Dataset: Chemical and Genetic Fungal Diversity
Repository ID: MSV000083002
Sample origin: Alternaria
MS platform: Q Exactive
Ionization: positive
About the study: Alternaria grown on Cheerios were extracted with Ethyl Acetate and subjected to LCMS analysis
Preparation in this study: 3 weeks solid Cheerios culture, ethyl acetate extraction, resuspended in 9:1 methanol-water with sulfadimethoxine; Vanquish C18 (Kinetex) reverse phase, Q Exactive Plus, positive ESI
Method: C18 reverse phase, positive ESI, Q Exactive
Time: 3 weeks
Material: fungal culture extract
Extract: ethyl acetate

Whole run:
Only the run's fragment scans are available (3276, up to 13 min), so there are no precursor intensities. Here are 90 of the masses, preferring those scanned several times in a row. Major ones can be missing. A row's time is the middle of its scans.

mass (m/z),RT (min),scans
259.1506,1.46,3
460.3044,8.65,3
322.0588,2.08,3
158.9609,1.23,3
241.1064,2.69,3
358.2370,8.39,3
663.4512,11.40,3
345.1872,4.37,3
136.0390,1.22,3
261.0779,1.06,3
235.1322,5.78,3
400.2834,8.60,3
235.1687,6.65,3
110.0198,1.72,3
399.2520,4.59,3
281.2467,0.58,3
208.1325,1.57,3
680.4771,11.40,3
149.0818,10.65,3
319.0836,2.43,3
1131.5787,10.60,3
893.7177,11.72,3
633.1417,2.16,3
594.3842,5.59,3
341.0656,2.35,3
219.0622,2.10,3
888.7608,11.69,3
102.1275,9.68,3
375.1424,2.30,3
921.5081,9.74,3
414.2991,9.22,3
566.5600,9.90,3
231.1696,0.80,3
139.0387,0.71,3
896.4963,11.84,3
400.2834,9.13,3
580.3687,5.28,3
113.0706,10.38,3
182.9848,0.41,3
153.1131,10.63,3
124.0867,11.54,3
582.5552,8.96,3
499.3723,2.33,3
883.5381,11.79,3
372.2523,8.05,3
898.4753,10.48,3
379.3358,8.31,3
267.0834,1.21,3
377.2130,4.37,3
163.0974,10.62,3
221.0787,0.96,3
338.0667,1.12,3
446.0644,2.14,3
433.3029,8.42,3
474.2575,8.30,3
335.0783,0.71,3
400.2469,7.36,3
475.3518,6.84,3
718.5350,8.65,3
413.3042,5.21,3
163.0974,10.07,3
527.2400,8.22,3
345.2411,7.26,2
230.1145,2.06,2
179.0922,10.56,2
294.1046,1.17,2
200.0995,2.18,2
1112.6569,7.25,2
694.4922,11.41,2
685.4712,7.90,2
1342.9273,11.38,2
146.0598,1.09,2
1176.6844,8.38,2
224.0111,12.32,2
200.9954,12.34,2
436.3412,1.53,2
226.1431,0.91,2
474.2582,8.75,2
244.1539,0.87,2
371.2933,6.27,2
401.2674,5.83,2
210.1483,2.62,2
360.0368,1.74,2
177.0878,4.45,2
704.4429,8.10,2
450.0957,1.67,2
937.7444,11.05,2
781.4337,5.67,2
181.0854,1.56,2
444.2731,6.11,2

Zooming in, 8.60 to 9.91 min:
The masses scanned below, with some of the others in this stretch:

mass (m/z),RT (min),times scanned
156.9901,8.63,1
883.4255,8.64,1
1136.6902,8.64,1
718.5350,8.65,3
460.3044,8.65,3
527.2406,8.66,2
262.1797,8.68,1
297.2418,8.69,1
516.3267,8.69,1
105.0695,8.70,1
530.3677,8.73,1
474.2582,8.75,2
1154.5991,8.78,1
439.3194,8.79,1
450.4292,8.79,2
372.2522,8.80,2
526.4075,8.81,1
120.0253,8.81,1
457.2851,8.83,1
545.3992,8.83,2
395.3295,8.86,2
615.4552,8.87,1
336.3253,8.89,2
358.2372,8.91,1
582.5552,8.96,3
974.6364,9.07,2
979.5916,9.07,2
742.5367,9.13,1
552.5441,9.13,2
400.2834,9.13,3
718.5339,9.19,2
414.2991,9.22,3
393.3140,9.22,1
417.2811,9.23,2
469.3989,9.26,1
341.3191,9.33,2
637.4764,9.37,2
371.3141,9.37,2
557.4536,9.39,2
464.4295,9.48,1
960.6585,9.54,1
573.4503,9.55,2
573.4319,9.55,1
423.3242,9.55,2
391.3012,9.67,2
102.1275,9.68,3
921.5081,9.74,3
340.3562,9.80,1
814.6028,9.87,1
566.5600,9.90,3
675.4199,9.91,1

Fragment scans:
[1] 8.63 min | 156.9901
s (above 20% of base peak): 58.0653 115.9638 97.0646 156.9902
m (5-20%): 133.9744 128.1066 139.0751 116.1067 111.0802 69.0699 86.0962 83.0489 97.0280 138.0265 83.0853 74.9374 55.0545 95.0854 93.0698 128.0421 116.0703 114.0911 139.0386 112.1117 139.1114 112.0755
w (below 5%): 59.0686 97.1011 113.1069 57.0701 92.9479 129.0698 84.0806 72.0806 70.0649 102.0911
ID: No formula scored well. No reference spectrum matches.

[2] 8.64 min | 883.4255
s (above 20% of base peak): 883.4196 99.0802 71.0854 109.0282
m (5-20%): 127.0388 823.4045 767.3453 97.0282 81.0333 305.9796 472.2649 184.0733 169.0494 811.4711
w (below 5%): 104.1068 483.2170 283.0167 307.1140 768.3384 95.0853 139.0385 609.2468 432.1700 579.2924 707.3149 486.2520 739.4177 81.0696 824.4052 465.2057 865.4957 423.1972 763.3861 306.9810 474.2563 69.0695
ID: Precursor loses C2H4O2 to 823.4045. By mass alone: 169.0494 C8H9O4+, 139.0385 C7H7O3+, 127.0388 C6H7O3+, 109.0282 C6H5O2+, 104.1068 C5H14NO+, 99.0802 C6H11O+, 97.0282 C5H5O2+, 95.0853 C7H11+, 81.0333 C5H5O+, 71.0854 C5H11+. No formula scored well. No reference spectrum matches.

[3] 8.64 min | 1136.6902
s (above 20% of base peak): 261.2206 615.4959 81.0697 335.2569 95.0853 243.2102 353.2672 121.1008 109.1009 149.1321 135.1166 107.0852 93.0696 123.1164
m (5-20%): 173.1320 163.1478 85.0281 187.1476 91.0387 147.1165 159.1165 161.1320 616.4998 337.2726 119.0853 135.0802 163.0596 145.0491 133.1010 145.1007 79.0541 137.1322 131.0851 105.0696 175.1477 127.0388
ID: Tentative composition C59H94N9O13+. Another ion of the same compound would help confirm this.
Peaks: 79.0541 C6H7+; 81.0697 C6H9+; 85.0281 C4H5O2+; 91.0387 C3H7O3+; 93.0696 C7H9+; 95.0853 C7H11+; 105.0696 C8H9+; 107.0852 C8H11+; 109.1009 C8H13+; 119.0853 C9H11+; 121.1008 C9H13+; 123.1164 C9H15+; 127.0388 C6H7O3+; 131.0851 C10H11+; 133.1010 C10H13+; 135.0802 C9H11O+; 135.1166 C10H15+; 137.1322 C10H17+; 145.0491 C6H9O4+; 145.1007 C11H13+; 147.1165 C11H15+; 149.1321 C11H17+; 159.1165 C12H15+; 161.1320 C12H17+; 163.0596 C6H11O5+; 163.1478 C12H19+; 173.1320 C13H17+; 175.1477 C13H19+; 187.1476 C14H19+; 243.2102 C18H27+; 261.2206 C18H29O+; 335.2569 C21H35O3+; 337.2726 C21H37O3+; 353.2672 C21H37O4+

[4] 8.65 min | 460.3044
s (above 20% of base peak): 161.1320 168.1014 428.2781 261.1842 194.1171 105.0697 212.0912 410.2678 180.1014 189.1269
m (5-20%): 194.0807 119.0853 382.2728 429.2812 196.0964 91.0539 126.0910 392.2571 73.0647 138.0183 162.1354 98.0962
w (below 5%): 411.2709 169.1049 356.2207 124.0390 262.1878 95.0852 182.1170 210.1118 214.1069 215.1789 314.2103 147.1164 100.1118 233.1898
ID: Ion C27H42NO5+, likely [M+H]+ of C27H41NO5; structure open.
Peaks: 73.0647 C4H9O+; 91.0539 C7H7+; 98.0962 C6H12N+; 105.0697 C8H9+; 119.0853 C9H11+; 126.0910 C7H12NO+; 138.0183 C6H4NO3+; 161.1320 C12H17+; 168.1014 C9H14NO2+; 180.1014 C10H14NO2+; 189.1269 C13H17O+; 194.0807 C10H12NO3+; 194.1171 C11H16NO2+; 196.0964 C10H14NO3+; 212.0912 C10H14NO4+; 261.1842 C17H25O2+ (loss of C10H17NO3); 382.2728 C25H36NO2+ (loss of C2H6O3); 392.2571 C26H34NO2+; 410.2678 C26H36NO3+; 428.2781 C26H38NO4+ (loss of CH4O)

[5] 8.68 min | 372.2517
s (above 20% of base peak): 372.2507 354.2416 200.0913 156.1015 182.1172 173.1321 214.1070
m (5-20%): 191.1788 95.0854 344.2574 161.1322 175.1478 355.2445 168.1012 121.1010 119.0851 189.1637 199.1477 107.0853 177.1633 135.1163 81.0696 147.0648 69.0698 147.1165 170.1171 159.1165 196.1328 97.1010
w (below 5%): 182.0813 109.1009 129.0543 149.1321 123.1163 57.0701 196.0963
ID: Ion C23H34NO3+, likely [M+H]+ of C23H33NO3; structure open. This scan alone may not settle the call.
Peaks: 57.0701 C4H9+; 69.0698 C5H9+; 81.0696 C6H9+; 95.0854 C7H11+; 97.1010 C7H13+; 107.0853 C8H11+; 109.1009 C8H13+; 119.0851 C9H11+; 121.1010 C9H13+; 123.1163 C9H15+; 129.0543 C6H9O3+; 135.1163 C10H15+; 147.1165 C11H15+; 149.1321 C11H17+; 156.1015 C8H14NO2+; 159.1165 C12H15+; 161.1322 C12H17+; 168.1012 C9H14NO2+; 170.1171 C9H16NO2+; 173.1321 C13H17+ (loss of C10H17NO3); 175.1478 C13H19+ (loss of C10H15NO3); 177.1633 C13H21+ (loss of C10H13NO3); 182.0813 C9H12NO3+ (loss of C14H22); 182.1172 C10H16NO2+ (loss of C13H18O); 189.1637 C14H21+ (loss of C9H13NO3); 191.1788 C14H23+ (loss of C9H11NO3); 196.0963 C10H14NO3+ (loss of C13H20); 196.1328 C11H18NO2+ (loss of C12H16O); 199.1477 C15H19+ (loss of C8H15NO3); 344.2574 C22H34NO2+ (loss of CO); 354.2416 C23H32NO2+ (loss of H2O); 372.2507 precursor

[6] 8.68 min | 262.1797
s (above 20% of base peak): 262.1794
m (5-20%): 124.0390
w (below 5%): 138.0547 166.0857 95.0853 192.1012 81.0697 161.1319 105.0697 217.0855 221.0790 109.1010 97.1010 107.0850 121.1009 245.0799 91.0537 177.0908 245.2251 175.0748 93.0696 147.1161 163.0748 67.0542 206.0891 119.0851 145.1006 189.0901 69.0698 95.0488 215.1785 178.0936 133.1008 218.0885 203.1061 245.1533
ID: Ion C16H24NO2+, likely [M+H]+ of C16H23NO2; structure open.
Peaks: 67.0542 C5H7+ (loss of C11H17NO2); 69.0698 C5H9+ (loss of C11H15NO2); 81.0697 C6H9+ (loss of C10H15NO2); 91.0537 C7H7+ (loss of C9H17NO2); 93.0696 C7H9+ (loss of C9H15NO2); 95.0488 C6H7O+ (loss of C10H17NO); 95.0853 C7H11+ (loss of C9H13NO2); 97.1010 C7H13+ (loss of C9H11NO2); 105.0697 C8H9+ (loss of C8H15NO2); 107.0850 C8H11+ (loss of C8H13NO2); 109.1010 C8H13+ (loss of C8H11NO2); 119.0851 C9H11+ (loss of C7H13NO2); 121.1009 C9H13+ (loss of C7H11NO2); 124.0390 C6H6NO2+ (loss of C10H18); 133.1008 C10H13+ (loss of C6H11NO2); 138.0547 C7H8NO2+ (loss of C9H16); 145.1006 C11H13+ (loss of C5H11NO2); 147.1161 C11H15+ (loss of C5H9NO2); 161.1319 C12H17+ (loss of C4H7NO2); 163.0748 C10H11O2+ (loss of C6H13N); 166.0857 C9H12NO2+ (loss of C7H12); 175.0748 C11H11O2+ (loss of C5H13N); 177.0908 C11H13O2+ (loss of C5H11N); 189.0901 C12H13O2+ (loss of C4H11N); 192.1012 C11H14NO2+ (loss of C5H10); 203.1061 C13H15O2+ (loss of C3H9N); 245.1533 C16H21O2+ (loss of NH3); 262.1794 precursor
Candidates for C16H23NO2 [M+H]+, with the chance of each: 0.05 deoxy-PF1140, CC1CC(C)C2c3c(ccnc3O)OC(C)C2(C)C1; 0.05 C=CC1(C)CC(C)CC(C)C1c1c(O)cc[nH]c1=O; 0.03 CCC1CC(CC)C2C3CC(c4c(O)[nH]c(O)c43)C12; 0.87 none of these

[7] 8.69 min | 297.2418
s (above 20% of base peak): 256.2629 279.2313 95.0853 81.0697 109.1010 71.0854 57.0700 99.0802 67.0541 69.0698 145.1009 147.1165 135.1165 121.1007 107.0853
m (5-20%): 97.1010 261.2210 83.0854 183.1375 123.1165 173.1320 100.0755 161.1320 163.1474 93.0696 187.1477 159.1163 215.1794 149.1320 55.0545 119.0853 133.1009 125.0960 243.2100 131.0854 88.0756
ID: Composition C18H33O3+; not identified further.
Peaks: 55.0545 C4H7+; 57.0700 C4H9+; 67.0541 C5H7+; 69.0698 C5H9+; 71.0854 C5H11+; 81.0697 C6H9+; 83.0854 C6H11+; 93.0696 C7H9+; 95.0853 C7H11+; 97.1010 C7H13+; 99.0802 C6H11O+ (loss of C12H22O2); 107.0853 C8H11+ (loss of C10H22O3); 109.1010 C8H13+ (loss of C10H20O3); 119.0853 C9H11+; 121.1007 C9H13+ (loss of C9H20O3); 123.1165 C9H15+ (loss of C9H18O3); 125.0960 C8H13O+ (loss of C10H20O2); 131.0854 C10H11+; 133.1009 C10H13+; 135.1165 C10H15+ (loss of C8H18O3); 145.1009 C11H13+; 147.1165 C11H15+; 149.1320 C11H17+ (loss of C7H16O3); 159.1163 C12H15+; 161.1320 C12H17+; 163.1474 C12H19+ (loss of C6H14O3); 183.1375 C11H19O2+ (loss of C7H14O); 215.1794 C16H23+; 243.2100 C18H27+ (loss of 3 H2O); 261.2210 C18H29O+ (loss of 2 H2O); 279.2313 C18H31O2+ (loss of H2O)

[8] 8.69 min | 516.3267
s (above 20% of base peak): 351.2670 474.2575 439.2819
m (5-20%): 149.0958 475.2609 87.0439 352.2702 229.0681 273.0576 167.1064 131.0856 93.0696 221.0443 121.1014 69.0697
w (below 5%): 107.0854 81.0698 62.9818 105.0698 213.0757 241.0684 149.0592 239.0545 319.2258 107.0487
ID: By mass alone: 149.0958 C10H13O+, 131.0856 C10H11+, 121.1014 C9H13+, 93.0696 C7H9+, 87.0439 C4H7O2+, 69.0697 C5H9+. No formula scored well. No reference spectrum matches.

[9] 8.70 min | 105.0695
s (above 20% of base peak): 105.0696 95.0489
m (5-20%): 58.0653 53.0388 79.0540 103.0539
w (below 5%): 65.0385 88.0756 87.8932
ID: Composition C8H9+; not identified further.

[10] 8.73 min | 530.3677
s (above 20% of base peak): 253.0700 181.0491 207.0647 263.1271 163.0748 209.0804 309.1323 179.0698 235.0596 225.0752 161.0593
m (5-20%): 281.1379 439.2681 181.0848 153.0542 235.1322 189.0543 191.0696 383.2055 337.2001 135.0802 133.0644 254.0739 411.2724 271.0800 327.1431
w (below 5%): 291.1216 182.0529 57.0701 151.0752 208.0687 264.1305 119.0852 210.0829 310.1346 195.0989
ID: Ion C28H52NO8+, likely [M+NH4]+ of C28H48O8; structure open.
Peaks: 133.0644 C9H9O+; 135.0802 C9H11O+; 153.0542 C8H9O3+; 161.0593 C10H9O2+; 163.0748 C10H11O2+; 179.0698 C10H11O3+; 181.0491 C9H9O4+; 181.0848 C10H13O3+; 189.0543 C11H9O3+; 191.0696 C11H11O3+; 207.0647 C11H11O4+; 209.0804 C11H13O4+; 225.0752 C11H13O5+; 235.0596 C12H11O5+; 235.1322 C14H19O3+; 253.0700 C12H13O6+; 263.1271 C15H19O4+; 271.0800 C12H15O7+; 281.1379 C15H21O5+; 291.1216 C16H19O5+; 411.2724 C23H39O6+ (loss of C5H13NO2)

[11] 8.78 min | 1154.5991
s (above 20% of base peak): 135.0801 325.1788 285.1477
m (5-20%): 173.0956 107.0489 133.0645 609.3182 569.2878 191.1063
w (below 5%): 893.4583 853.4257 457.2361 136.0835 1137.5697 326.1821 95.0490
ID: Tentative composition C72H84NO12+. Another ion of the same compound would help confirm this.
Peaks: 107.0489 C7H7O+; 133.0645 C9H9O+; 135.0801 C9H11O+; 173.0956 C12H13O+; 191.1063 C12H15O2+; 285.1477 C18H21O3+; 325.1788 C21H25O3+

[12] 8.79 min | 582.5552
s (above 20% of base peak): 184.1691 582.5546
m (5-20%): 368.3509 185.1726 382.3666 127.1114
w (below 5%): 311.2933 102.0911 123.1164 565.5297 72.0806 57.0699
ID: Tentative composition C35H72N3O3+. This scan alone may not settle the call.
Peaks: 127.1114 C8H15O+; 184.1691 C11H22NO+; 311.2933 C20H39O2+; 368.3509 C23H46NO2+; 382.3666 C24H48NO2+; 582.5546 precursor

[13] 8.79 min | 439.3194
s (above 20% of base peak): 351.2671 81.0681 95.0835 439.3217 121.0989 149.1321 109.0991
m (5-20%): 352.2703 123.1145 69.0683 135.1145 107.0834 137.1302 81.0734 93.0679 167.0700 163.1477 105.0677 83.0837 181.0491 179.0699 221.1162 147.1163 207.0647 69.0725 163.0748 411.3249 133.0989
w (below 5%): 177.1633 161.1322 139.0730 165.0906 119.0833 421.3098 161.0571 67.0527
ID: Composition C29H43O3+; not identified further. This scan alone may not settle the call. Much of the strong signal is not assigned to this ion.

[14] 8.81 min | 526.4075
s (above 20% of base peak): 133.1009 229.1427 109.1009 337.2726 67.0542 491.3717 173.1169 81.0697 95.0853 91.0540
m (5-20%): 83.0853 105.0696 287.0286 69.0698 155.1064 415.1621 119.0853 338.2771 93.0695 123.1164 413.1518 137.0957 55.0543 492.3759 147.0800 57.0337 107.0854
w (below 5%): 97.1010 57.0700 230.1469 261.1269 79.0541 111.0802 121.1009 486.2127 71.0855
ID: Tentative composition C30H56NO6+.
Peaks: 55.0543 C4H7+; 57.0337 C3H5O+; 57.0700 C4H9+; 67.0542 C5H7+; 69.0698 C5H9+; 79.0541 C6H7+; 81.0697 C6H9+; 83.0853 C6H11+; 91.0540 C7H7+; 93.0695 C7H9+; 95.0853 C7H11+; 97.1010 C7H13+; 105.0696 C8H9+; 107.0854 C8H11+; 109.1009 C8H13+; 111.0802 C7H11O+; 119.0853 C9H11+; 121.1009 C9H13+; 123.1164 C9H15+; 133.1009 C10H13+; 137.0957 C9H13O+; 147.0800 C10H11O+; 155.1064 C9H15O2+; 173.1169 C9H17O3+; 229.1427 C12H21O4+; 337.2726 C21H37O3+ (loss of C9H19NO3); 491.3717 C30H51O5+ (loss of H2O + NH3)

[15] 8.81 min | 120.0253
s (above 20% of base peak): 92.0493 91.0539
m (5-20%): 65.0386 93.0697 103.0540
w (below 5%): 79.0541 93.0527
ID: No formula scored well. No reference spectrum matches.

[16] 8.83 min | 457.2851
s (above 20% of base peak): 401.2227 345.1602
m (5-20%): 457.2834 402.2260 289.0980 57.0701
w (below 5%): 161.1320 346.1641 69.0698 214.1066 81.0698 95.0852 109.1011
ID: Tentative composition C28H42O3P+.
Peaks: 57.0701 C4H9+; 161.1320 C12H17+; 289.0980 C16H18O3P+ (loss of C12H24); 345.1602 C20H26O3P+ (loss of C8H16); 401.2227 C24H34O3P+ (loss of C4H8); 457.2834 precursor
Candidates for C28H41O3P [M+H]+, with the chance of each: 0.27 CC(C)(C)c1cc(C(C)(C)C)c2op(O)oc3c(C(C)(C)C)cc(C(C)(C)C)cc3c2c1; 0.73 none of these

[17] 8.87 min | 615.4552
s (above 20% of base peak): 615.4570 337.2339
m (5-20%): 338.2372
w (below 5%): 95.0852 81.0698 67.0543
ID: Tentative composition C36H64NaO6+. This scan alone may not settle the call.
Peaks: 337.2339 C18H34NaO4+; 615.4570 precursor

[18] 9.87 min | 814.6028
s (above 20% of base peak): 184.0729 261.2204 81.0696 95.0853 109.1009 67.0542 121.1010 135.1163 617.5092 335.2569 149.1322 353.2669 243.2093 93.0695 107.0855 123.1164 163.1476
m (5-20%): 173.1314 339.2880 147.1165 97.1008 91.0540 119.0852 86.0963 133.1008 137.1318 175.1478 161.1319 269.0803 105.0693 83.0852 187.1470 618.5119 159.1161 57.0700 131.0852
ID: By mass alone: 173.1314 C13H17+, 163.1476 C12H19+, 161.1319 C12H17+, 159.1161 C12H15+, 149.1322 C11H17+, 147.1165 C11H15+, 137.1318 C10H17+, 135.1163 C10H15+, 133.1008 C10H13+, 131.0852 C10H11+, 123.1164 C9H15+, 121.1010 C9H13+, 119.0852 C9H11+, 109.1009 C8H13+, 107.0855 C8H11+, 105.0693 C8H9+, 97.1008 C7H13+, 95.0853 C7H11+, 93.0695 C7H9+, 91.0540 C7H7+, 86.0963 C5H12N+, 83.0852 C6H11+, 81.0696 C6H9+, 67.0542 C5H7+, 57.0700 C4H9+. No formula scored well. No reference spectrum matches.

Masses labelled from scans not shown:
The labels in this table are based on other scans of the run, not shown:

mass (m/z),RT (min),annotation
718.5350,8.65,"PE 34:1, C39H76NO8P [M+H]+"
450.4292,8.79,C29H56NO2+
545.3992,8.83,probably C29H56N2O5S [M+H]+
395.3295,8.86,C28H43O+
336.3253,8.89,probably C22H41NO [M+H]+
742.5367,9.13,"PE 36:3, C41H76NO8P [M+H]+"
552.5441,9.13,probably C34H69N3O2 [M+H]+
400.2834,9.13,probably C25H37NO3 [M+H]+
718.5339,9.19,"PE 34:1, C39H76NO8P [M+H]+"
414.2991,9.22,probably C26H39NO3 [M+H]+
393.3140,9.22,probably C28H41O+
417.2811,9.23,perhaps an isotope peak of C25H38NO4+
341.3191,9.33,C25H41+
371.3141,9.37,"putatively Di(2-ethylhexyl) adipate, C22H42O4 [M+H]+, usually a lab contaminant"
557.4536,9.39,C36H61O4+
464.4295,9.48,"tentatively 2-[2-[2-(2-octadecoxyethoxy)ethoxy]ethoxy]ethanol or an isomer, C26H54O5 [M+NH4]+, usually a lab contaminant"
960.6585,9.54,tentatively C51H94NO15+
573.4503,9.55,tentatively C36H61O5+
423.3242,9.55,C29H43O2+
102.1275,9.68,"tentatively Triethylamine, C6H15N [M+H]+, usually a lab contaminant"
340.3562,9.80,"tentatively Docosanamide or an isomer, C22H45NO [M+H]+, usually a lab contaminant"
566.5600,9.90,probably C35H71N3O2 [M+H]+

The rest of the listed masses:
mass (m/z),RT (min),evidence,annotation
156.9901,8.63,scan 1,unknown
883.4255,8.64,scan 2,unknown
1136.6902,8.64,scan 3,tentatively C59H94N9O13+
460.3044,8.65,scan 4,probably C27H41NO5 [M+H]+
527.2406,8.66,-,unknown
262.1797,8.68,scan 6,probably C16H23NO2 [M+H]+
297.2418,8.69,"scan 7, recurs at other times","C18H33O3+ (perhaps background, or a peak's tail)"
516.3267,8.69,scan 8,unknown
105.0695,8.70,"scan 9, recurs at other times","probably C8H9+ (perhaps background, or a peak's tail)"
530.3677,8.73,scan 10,probably C28H48O8 [M+NH4]+
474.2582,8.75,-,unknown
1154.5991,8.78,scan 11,tentatively C72H84NO12+
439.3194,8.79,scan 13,probably C29H43O3+ (the spectrum may be mixed)
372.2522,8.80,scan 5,probably C23H33NO3 [M+H]+
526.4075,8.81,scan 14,tentatively C30H56NO6+
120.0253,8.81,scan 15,unknown
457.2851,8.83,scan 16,tentatively C28H42O3P+
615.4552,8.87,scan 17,tentatively C36H64NaO6+
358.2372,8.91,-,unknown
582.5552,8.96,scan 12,tentatively C35H72N3O3+
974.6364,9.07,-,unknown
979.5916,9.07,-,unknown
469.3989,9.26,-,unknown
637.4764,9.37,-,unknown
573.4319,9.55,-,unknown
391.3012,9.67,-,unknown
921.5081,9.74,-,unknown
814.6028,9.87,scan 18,unknown
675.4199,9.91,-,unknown